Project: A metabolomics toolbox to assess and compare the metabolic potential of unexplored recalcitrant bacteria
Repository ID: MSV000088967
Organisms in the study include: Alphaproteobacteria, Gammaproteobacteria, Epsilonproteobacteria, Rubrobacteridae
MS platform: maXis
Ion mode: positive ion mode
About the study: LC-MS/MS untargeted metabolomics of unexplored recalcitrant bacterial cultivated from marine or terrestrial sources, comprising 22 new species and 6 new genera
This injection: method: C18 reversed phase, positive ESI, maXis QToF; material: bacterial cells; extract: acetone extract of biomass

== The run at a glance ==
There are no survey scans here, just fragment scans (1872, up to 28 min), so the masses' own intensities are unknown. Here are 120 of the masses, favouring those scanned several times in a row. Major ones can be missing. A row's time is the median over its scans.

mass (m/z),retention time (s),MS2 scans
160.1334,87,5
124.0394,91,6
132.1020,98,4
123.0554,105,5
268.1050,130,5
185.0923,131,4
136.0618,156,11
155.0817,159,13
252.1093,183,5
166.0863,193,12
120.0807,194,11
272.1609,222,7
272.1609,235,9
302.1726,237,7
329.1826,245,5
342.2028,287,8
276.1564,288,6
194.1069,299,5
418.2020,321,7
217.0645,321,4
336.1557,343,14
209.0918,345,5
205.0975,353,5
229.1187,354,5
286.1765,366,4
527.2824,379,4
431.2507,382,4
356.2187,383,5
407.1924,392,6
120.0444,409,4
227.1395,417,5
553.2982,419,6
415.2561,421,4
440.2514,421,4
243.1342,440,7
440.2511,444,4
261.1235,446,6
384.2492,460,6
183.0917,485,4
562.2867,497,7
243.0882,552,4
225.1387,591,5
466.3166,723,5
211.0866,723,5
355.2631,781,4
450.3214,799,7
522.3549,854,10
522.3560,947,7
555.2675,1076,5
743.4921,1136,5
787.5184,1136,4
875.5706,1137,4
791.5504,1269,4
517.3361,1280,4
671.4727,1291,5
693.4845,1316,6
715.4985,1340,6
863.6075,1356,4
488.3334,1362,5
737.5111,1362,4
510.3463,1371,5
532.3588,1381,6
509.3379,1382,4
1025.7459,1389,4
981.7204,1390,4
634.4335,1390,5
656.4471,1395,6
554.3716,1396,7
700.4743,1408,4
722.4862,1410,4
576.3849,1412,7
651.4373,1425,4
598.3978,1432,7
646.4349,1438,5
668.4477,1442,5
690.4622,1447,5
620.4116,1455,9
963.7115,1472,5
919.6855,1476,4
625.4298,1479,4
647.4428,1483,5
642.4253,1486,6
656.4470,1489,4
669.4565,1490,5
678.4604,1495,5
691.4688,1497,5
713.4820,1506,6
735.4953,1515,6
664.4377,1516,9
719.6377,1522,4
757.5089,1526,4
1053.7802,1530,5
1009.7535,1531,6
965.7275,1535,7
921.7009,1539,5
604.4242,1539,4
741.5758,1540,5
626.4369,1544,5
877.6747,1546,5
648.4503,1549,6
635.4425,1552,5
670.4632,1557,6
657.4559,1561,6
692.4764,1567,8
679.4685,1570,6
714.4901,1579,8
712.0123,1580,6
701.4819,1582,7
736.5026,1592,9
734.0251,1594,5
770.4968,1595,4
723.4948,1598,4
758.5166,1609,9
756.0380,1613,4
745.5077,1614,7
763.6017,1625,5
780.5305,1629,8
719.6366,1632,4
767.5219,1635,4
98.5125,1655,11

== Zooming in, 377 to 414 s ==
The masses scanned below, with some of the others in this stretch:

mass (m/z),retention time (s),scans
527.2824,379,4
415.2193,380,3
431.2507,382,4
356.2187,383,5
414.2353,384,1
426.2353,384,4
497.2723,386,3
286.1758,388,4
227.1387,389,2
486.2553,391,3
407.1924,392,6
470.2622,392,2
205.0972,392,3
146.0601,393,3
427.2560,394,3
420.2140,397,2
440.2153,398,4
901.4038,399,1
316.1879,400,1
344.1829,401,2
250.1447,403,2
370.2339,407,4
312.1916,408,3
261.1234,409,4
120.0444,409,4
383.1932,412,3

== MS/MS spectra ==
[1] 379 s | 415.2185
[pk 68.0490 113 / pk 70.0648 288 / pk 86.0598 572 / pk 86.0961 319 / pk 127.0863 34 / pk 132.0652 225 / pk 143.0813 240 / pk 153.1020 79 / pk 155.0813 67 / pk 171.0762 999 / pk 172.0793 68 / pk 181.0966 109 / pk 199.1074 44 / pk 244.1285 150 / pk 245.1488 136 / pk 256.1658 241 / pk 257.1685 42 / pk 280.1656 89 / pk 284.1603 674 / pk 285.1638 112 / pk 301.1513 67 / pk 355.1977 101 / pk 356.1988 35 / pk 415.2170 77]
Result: Likely formula C18H30N4O7 ([M+H]+, ion C18H31N4O7+). Likely class: Carboxylic acids and derivatives.
Structure candidates for C18H30N4O7 [M+H]+, most likely first: CC(C)CC(NC(=O)CNC(=O)C1CC(O)CN1)C(=O)N1CC(O)CC1C(=O)O (in silico): 0.10 | something else: 0.90
Fragment ions: 68.0490 = C4H6N+ | 70.0648 = C4H8N+ | 86.0598 = C4H8NO+ | 86.0961 = C5H12N+ | 132.0652 = C5H10NO3+ | 143.0813 = C6H11N2O2+ | 153.1020 = C8H13N2O+ | 155.0813 = C7H11N2O2+ | 171.0762 = C7H11N2O3+ | 181.0966 = C9H13N2O2+ | 199.1074 = C9H15N2O3+ | 244.1285 = C10H18N3O4+ | 245.1488 = C11H21N2O4+ | 256.1658 = C12H22N3O3+ | 280.1656 = C14H22N3O3+ | 284.1603 = C13H22N3O4+ | 301.1513 = C12H21N4O5+ | 355.1977 = C16H27N4O5+ (loss of C2H4O2) | 415.2170 = C18H31N4O7+ precursor

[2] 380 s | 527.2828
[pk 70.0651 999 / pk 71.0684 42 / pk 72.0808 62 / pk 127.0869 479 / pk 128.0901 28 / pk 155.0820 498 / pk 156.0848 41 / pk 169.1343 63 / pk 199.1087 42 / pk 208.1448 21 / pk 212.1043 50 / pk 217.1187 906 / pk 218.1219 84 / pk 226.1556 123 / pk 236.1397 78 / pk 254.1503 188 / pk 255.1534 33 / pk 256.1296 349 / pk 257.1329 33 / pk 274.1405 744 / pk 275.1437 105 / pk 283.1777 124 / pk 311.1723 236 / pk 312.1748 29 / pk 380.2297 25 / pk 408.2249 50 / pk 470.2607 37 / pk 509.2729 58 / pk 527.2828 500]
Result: Likely formula C23H38N6O8 ([M+H]+, ion C23H39N6O8+).
Fragment ions: 70.0651 = C4H8N+ | 72.0808 = C4H10N+ | 127.0869 = C6H11N2O+ | 155.0820 = C7H11N2O2+ | 169.1343 = C9H17N2O+ | 199.1087 = C9H15N2O3+ | 226.1556 = C11H20N3O2+ | 236.1397 = C12H18N3O2+ | 254.1503 = C12H20N3O3+ | 256.1296 = C11H18N3O4+ | 274.1405 = C11H20N3O5+ | 283.1777 = C13H23N4O3+ | 408.2249 = C19H30N5O5+ | 509.2729 = C23H37N6O7+ (loss of H2O) | 527.2828 = C23H39N6O8+ precursor

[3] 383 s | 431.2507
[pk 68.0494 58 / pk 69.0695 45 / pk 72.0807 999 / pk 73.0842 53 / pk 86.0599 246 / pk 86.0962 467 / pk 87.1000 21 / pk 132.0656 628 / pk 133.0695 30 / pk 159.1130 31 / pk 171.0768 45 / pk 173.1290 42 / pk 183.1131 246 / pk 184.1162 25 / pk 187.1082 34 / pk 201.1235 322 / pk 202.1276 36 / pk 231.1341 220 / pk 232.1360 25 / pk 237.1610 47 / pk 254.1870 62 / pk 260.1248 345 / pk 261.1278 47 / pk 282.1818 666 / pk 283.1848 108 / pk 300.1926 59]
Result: Likely formula C19H34N4O7 ([M+H]+, ion C19H35N4O7+). Likely class: Carboxylic acids and derivatives.
Structure candidates for C19H34N4O7 [M+H]+, most likely first: CCC(C)C(N)C(=O)NC(CO)C(=O)NC(C(=O)N1CC(O)CC1C(=O)O)C(C)C (in silico): 0.20 | something else: 0.80
Fragment ions: 68.0494 = C4H6N+ | 69.0695 = C5H9+ | 72.0807 = C4H10N+ | 86.0599 = C4H8NO+ | 86.0962 = C5H12N+ | 132.0656 = C5H10NO3+ | 171.0768 = C7H11N2O3+ | 173.1290 = C8H17N2O2+ | 183.1131 = C9H15N2O2+ | 201.1235 = C9H17N2O3+ | 231.1341 = C10H19N2O4+ | 237.1610 = C13H21N2O2+ | 254.1870 = C13H24N3O2+ | 260.1248 = C10H18N3O5+ | 282.1818 = C14H24N3O3+ | 300.1926 = C14H26N3O4+

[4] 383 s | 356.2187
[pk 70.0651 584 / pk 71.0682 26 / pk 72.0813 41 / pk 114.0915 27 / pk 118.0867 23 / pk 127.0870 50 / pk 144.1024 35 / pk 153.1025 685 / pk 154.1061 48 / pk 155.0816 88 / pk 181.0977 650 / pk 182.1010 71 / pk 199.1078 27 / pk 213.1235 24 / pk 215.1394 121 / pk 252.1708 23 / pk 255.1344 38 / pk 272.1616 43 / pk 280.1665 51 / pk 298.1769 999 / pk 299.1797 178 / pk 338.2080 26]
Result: Likely formula C17H29N3O5 ([M+H]+, ion C17H30N3O5+). Likely class: Carboxylic acids and derivatives.
Structure candidates for C17H29N3O5 [M+H]+, most likely first: CC(=O)CC(C)NCC(=O)N1CCCC1C(=O)NC(C(=O)O)C(C)C (in silico): 0.11 | something else: 0.89
Fragment ions: 70.0651 = C4H8N+ | 72.0813 = C4H10N+ | 127.0870 = C6H11N2O+ | 153.1025 = C8H13N2O+ | 155.0816 = C7H11N2O2+ | 181.0977 = C9H13N2O2+ | 215.1394 = C10H19N2O3+ | 272.1616 = C12H22N3O4+ (loss of C5H8O) | 280.1665 = C14H22N3O3+ (loss of C3H8O2) | 298.1769 = C14H24N3O4+ (loss of C3H6O)

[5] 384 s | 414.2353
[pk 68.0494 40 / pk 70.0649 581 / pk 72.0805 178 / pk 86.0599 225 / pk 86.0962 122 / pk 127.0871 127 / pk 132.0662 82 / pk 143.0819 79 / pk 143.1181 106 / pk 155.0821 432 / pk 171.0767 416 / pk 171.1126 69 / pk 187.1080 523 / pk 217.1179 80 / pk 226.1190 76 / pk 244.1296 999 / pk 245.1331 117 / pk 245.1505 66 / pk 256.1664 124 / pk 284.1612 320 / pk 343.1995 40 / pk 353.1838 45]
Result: Likely formula C18H31N5O6 ([M+H]+, ion C18H32N5O6+).
Fragment ions: 70.0649 = C4H8N+ | 72.0805 = C4H10N+ | 86.0599 = C4H8NO+ | 86.0962 = C5H12N+ | 127.0871 = C6H11N2O+ | 132.0662 = C5H10NO3+ | 143.0819 = C6H11N2O2+ | 143.1181 = C7H15N2O+ | 155.0821 = C7H11N2O2+ | 171.0767 = C7H11N2O3+ | 171.1126 = C8H15N2O2+ | 187.1080 = C8H15N2O3+ | 217.1179 = C9H17N2O4+ | 226.1190 = C10H16N3O3+ | 244.1296 = C10H18N3O4+ | 245.1505 = C11H21N2O4+ | 256.1664 = C12H22N3O3+ | 284.1612 = C13H22N3O4+ | 353.1838 = C16H25N4O5+ (loss of C2H7NO)

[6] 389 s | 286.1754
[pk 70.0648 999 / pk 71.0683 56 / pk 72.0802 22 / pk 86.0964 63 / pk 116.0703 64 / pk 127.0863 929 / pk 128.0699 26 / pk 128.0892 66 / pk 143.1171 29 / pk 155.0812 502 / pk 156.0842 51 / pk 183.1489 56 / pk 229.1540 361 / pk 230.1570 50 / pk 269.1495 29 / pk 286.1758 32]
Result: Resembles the [M+H]+ spectrum of diprotin A (CCC(C)C(N)C(=O)N1CCCC1C(=O)NC(C(=O)O)C(C)CC, m/z 342.2387); the precursor differs by -C4H8. Ion C13H24N3O4+, neutral C13H23N3O4. The scaffold is a hypothesis.
Fragment ions: 70.0648 = C4H8N+ | 72.0802 = C4H10N+ | 86.0964 = C5H12N+ | 116.0703 = C5H10NO2+ | 127.0863 = C6H11N2O+ | 155.0812 = C7H11N2O2+ | 183.1489 = C10H19N2O+ | 229.1540 = C11H21N2O3+ (loss of C2H3NO) | 286.1758 = C13H24N3O4+ precursor

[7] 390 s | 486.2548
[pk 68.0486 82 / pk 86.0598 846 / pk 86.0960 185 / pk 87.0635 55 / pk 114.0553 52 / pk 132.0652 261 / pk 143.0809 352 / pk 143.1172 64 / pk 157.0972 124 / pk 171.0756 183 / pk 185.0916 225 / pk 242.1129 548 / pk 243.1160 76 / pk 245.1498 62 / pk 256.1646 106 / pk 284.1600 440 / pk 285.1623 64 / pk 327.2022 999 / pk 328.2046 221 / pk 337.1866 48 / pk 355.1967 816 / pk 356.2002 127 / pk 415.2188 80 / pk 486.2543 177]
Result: Likely formula C21H35N5O8 ([M+H]+, ion C21H36N5O8+). Likely class: Carboxylic acids and derivatives.
Fragment ions: 68.0486 = C4H6N+ | 86.0598 = C4H8NO+ | 86.0960 = C5H12N+ | 114.0553 = C5H8NO2+ | 132.0652 = C5H10NO3+ | 143.0809 = C6H11N2O2+ | 143.1172 = C7H15N2O+ | 157.0972 = C7H13N2O2+ | 171.0756 = C7H11N2O3+ | 185.0916 = C8H13N2O3+ | 242.1129 = C10H16N3O4+ | 245.1498 = C11H21N2O4+ | 256.1646 = C12H22N3O3+ | 284.1600 = C13H22N3O4+ | 355.1967 = C16H27N4O5+ | 415.2188 = C18H31N4O7+ (loss of C3H5NO) | 486.2543 = C21H36N5O8+ precursor

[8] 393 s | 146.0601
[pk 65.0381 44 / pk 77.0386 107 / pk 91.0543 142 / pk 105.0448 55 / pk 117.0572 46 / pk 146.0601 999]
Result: Composition C9H8NO+; not identified further.
Fragment ions: 65.0381 = C5H5+ (loss of C4H3NO) | 77.0386 = C6H5+ (loss of C3H3NO) | 91.0543 = C7H7+ (loss of C2HNO) | 146.0601 = C9H8NO+ precursor

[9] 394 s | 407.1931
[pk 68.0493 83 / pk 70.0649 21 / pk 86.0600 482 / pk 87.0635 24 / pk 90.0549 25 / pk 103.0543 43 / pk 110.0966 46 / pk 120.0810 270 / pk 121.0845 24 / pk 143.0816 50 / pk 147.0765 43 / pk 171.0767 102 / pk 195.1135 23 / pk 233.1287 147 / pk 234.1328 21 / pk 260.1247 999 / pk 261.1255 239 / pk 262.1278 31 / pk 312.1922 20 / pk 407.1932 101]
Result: Likely formula C19H26N4O6 ([M+H]+, ion C19H27N4O6+). Likely class: Carboxylic acids and derivatives.
Structure candidates for C19H26N4O6 [M+H]+, most likely first: CC(NC(=O)CNC(=O)C1CC(O)CN1C(=O)C(N)Cc1ccccc1)C(=O)O (in silico): 0.20 | something else: 0.80
Fragment ions: 68.0493 = C4H6N+ | 86.0600 = C4H8NO+ | 103.0543 = C8H7+ | 110.0966 = C7H12N+ | 120.0810 = C8H10N+ | 143.0816 = C6H11N2O2+ | 147.0765 = C5H11N2O3+ | 171.0767 = C7H11N2O3+ | 233.1287 = C13H17N2O2+ | 260.1247 = C10H18N3O5+ | 407.1932 = C19H27N4O6+ precursor

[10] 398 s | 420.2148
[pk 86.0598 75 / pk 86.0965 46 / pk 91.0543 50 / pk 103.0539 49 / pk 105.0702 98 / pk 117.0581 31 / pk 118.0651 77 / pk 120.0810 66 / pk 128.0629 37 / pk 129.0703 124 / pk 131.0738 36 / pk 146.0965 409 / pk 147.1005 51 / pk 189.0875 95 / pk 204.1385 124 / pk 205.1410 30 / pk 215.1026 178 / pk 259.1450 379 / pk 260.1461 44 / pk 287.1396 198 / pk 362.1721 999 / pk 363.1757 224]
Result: Low-mass fragments fit 146.0965 C10H12N+, 129.0703 C10H9+, 120.0810 C8H10N+, 118.0651 C8H8N+, 105.0702 C8H9+, 91.0543 C7H7+, 86.0598 C4H8NO+. No formula scored well. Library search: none.

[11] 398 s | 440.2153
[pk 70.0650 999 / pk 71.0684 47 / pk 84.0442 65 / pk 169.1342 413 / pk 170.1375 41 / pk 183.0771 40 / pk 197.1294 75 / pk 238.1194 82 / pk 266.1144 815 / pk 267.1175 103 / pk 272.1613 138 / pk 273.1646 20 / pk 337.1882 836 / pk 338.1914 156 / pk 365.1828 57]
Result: Low-mass fragments fit 84.0442 C4H6NO+, 70.0650 C4H8N+. No formula scored well. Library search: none.

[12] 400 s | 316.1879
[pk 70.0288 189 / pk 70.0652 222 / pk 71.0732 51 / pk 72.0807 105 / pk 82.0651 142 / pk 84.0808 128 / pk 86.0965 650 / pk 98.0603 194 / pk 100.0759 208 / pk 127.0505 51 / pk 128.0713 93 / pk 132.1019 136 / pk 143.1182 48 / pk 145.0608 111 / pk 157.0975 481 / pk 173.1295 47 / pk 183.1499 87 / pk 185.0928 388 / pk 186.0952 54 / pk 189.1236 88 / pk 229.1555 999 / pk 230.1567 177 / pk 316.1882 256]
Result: Likely formula C14H25N3O5 ([M+H]+, ion C14H26N3O5+).
Fragment ions: 70.0288 = C3H4NO+ | 70.0652 = C4H8N+ | 72.0807 = C4H10N+ | 82.0651 = C5H8N+ | 84.0808 = C5H10N+ | 86.0965 = C5H12N+ | 98.0603 = C5H8NO+ | 100.0759 = C5H10NO+ | 127.0505 = C5H7N2O2+ | 128.0713 = C6H10NO2+ | 132.1019 = C6H14NO2+ | 143.1182 = C7H15N2O+ | 145.0608 = C5H9N2O3+ | 157.0975 = C7H13N2O2+ | 173.1295 = C8H17N2O2+ | 183.1499 = C10H19N2O+ | 185.0928 = C8H13N2O3+ | 189.1236 = C8H17N2O3+ | 229.1555 = C11H21N2O3+ (loss of C3H5NO2) | 316.1882 = C14H26N3O5+ precursor

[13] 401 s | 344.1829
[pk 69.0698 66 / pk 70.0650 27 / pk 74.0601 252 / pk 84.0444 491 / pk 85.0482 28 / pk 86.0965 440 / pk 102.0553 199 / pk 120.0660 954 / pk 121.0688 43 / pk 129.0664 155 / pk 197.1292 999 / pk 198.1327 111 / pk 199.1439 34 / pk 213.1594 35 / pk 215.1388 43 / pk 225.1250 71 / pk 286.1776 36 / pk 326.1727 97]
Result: Composition C15H26N3O6+; not identified further.
Fragment ions: 69.0698 = C5H9+ | 74.0601 = C3H8NO+ | 84.0444 = C4H6NO+ | 86.0965 = C5H12N+ | 102.0553 = C4H8NO2+ | 120.0660 = C4H10NO3+ | 129.0664 = C5H9N2O2+ | 197.1292 = C10H17N2O2+ | 215.1388 = C10H19N2O3+ | 225.1250 = C11H17N2O3+ | 326.1727 = C15H24N3O5+ (loss of H2O)

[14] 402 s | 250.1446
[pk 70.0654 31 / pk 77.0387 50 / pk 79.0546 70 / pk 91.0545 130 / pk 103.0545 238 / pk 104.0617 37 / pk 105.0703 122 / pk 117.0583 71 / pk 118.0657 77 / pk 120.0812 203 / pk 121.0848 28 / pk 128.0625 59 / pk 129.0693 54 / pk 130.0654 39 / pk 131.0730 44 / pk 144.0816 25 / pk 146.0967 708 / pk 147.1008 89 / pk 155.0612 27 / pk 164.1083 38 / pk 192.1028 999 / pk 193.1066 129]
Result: Composition C14H20NO3+; not identified further. Likely class: Carboxylic acids and derivatives.
Fragment ions: 77.0387 = C6H5+ | 79.0546 = C6H7+ | 91.0545 = C7H7+ | 103.0545 = C8H7+ | 105.0703 = C8H9+ | 118.0657 = C8H8N+ | 120.0812 = C8H10N+ | 129.0693 = C10H9+ | 146.0967 = C10H12N+ | 192.1028 = C11H14NO2+ (loss of C3H6O)

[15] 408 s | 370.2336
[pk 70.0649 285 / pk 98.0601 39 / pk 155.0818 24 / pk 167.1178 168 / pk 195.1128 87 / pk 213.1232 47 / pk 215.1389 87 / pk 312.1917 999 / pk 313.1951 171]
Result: Likely formula C18H31N3O5 ([M+H]+, ion C18H32N3O5+). Likely class: Carboxylic acids and derivatives.
Structure candidates for C18H31N3O5 [M+H]+, most likely first: CC(=O)CC(C)(C)NCC(=O)N1CCCC1C(=O)NC(C(=O)O)C(C)C (in silico): 0.18 | something else: 0.82
Fragment ions: 70.0649 = C4H8N+ | 167.1178 = C9H15N2O+ | 195.1128 = C10H15N2O2+ | 213.1232 = C10H17N2O3+ | 215.1389 = C10H19N2O3+ | 312.1917 = C15H26N3O4+ (loss of C3H6O)

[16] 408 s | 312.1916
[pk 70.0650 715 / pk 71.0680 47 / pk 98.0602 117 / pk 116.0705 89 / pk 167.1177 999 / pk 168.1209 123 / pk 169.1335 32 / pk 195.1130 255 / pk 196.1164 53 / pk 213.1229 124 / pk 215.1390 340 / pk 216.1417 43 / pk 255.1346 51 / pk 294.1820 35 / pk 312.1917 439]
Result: Likely formula C15H25N3O4 ([M+H]+, ion C15H26N3O4+).
Structure candidates for C15H25N3O4 [M+H]+, most likely first: Pro-Pro-Val, CC(C)C(NC(=O)C1CCCN1C(=O)C1CCCN1)C(=O)O: 0.43 | something else: 0.57
Fragment ions: 70.0650 = C4H8N+ | 98.0602 = C5H8NO+ | 116.0705 = C5H10NO2+ | 167.1177 = C9H15N2O+ | 195.1130 = C10H15N2O2+ | 213.1229 = C10H17N2O3+ (loss of C5H9NO) | 215.1390 = C10H19N2O3+ (loss of C5H7NO) | 255.1346 = C12H19N2O4+ (loss of C3H7N) | 312.1917 = C15H26N3O4+ precursor

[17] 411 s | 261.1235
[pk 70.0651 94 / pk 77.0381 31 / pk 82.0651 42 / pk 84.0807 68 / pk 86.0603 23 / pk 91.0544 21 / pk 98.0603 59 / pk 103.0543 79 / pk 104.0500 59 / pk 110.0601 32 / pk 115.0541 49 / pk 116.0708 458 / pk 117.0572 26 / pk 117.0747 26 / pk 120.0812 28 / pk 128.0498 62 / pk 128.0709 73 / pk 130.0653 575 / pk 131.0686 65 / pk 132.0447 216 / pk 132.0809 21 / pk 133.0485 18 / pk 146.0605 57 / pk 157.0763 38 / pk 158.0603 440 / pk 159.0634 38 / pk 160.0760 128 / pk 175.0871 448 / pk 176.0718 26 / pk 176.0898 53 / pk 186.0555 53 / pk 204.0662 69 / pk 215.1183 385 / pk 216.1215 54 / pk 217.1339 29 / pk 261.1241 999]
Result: Likely formula C14H16N2O3 ([M+H]+, ion C14H17N2O3+).
Structure candidates for C14H16N2O3 [M+H]+, most likely first: CC1(C)NC(C(=O)O)CC12C(=O)Nc1ccccc12 (in silico): 0.14 | something else: 0.86
Fragment ions: 70.0651 = C4H8N+ | 77.0381 = C6H5+ | 82.0651 = C5H8N+ | 84.0807 = C5H10N+ | 86.0603 = C4H8NO+ | 98.0603 = C5H8NO+ | 103.0543 = C8H7+ | 104.0500 = C7H6N+ | 110.0601 = C6H8NO+ | 115.0541 = C9H7+ | 116.0708 = C5H10NO2+ | 120.0812 = C8H10N+ | 128.0498 = C9H6N+ | 128.0709 = C6H10NO2+ | 130.0653 = C9H8N+ | 132.0447 = C8H6NO+ | 146.0605 = C9H8NO+ | 157.0763 = C10H9N2+ | 158.0603 = C10H8NO+ | 160.0760 = C10H10NO+ | 175.0871 = C10H11N2O+ (loss of C4H6O2) | 176.0718 = C10H10NO2+ (loss of C4H7NO) | 186.0555 = C11H8NO2+ (loss of C3H9NO) | 204.0662 = C11H10NO3+ (loss of C3H7N) | 215.1183 = C13H15N2O+ (loss of CH2O2) | 217.1339 = C13H17N2O+ (loss of CO2) | 261.1241 = C14H17N2O3+ precursor

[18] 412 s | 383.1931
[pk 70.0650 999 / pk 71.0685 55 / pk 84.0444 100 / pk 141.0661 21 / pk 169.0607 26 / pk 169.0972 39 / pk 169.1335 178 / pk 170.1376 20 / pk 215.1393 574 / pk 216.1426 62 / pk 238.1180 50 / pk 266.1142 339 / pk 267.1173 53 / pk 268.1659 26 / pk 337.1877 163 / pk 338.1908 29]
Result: Likely formula C17H26N4O6 ([M+H]+, ion C17H27N4O6+). Likely class: Polypeptides.
Structure candidates for C17H26N4O6 [M+H]+, most likely first: CC(C)C(NC(=O)C1CCCN1C(=O)CNC(=O)C1CCC(=O)N1)C(=O)O (in silico): 0.20 | something else: 0.80
Fragment ions: 70.0650 = C4H8N+ | 84.0444 = C4H6NO+ | 169.1335 = C9H17N2O+ | 215.1393 = C10H19N2O3+ | 238.1180 = C11H16N3O3+ | 266.1142 = C12H16N3O4+ | 337.1877 = C16H25N4O4+ (loss of CH2O2)

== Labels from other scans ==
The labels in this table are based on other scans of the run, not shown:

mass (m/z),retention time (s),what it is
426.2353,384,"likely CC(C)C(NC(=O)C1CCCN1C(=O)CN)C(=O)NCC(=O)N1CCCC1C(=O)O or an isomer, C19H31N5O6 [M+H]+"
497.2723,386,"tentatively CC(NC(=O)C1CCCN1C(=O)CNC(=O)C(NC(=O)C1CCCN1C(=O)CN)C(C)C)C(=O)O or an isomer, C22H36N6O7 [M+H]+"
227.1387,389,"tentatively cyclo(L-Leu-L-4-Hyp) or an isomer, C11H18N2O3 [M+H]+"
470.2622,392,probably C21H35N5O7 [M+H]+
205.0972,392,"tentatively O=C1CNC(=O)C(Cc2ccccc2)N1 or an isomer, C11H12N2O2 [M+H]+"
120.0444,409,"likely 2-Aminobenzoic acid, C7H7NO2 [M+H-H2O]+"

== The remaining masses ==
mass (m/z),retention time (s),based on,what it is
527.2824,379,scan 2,probably C23H38N6O8 [M+H]+
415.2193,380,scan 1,probably C18H30N4O7 [M+H]+
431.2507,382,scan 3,probably C19H34N4O7 [M+H]+
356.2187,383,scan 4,probably C17H29N3O5 [M+H]+
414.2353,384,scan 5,probably C18H31N5O6 [M+H]+
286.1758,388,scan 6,probably C13H23N3O4 [M+H]+
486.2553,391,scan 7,probably C21H35N5O8 [M+H]+
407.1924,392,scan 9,probably C19H26N4O6 [M+H]+
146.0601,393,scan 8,C9H8NO+
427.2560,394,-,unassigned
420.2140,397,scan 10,unassigned
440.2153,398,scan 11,unassigned
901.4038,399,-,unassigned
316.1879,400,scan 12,probably C14H25N3O5 [M+H]+
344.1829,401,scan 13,C15H26N3O6+
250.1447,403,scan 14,C14H20NO3+
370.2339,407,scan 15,probably C18H31N3O5 [M+H]+
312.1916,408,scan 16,probably C15H25N3O4 [M+H]+
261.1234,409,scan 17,probably C14H16N2O3 [M+H]+
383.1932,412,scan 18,probably C17H26N4O6 [M+H]+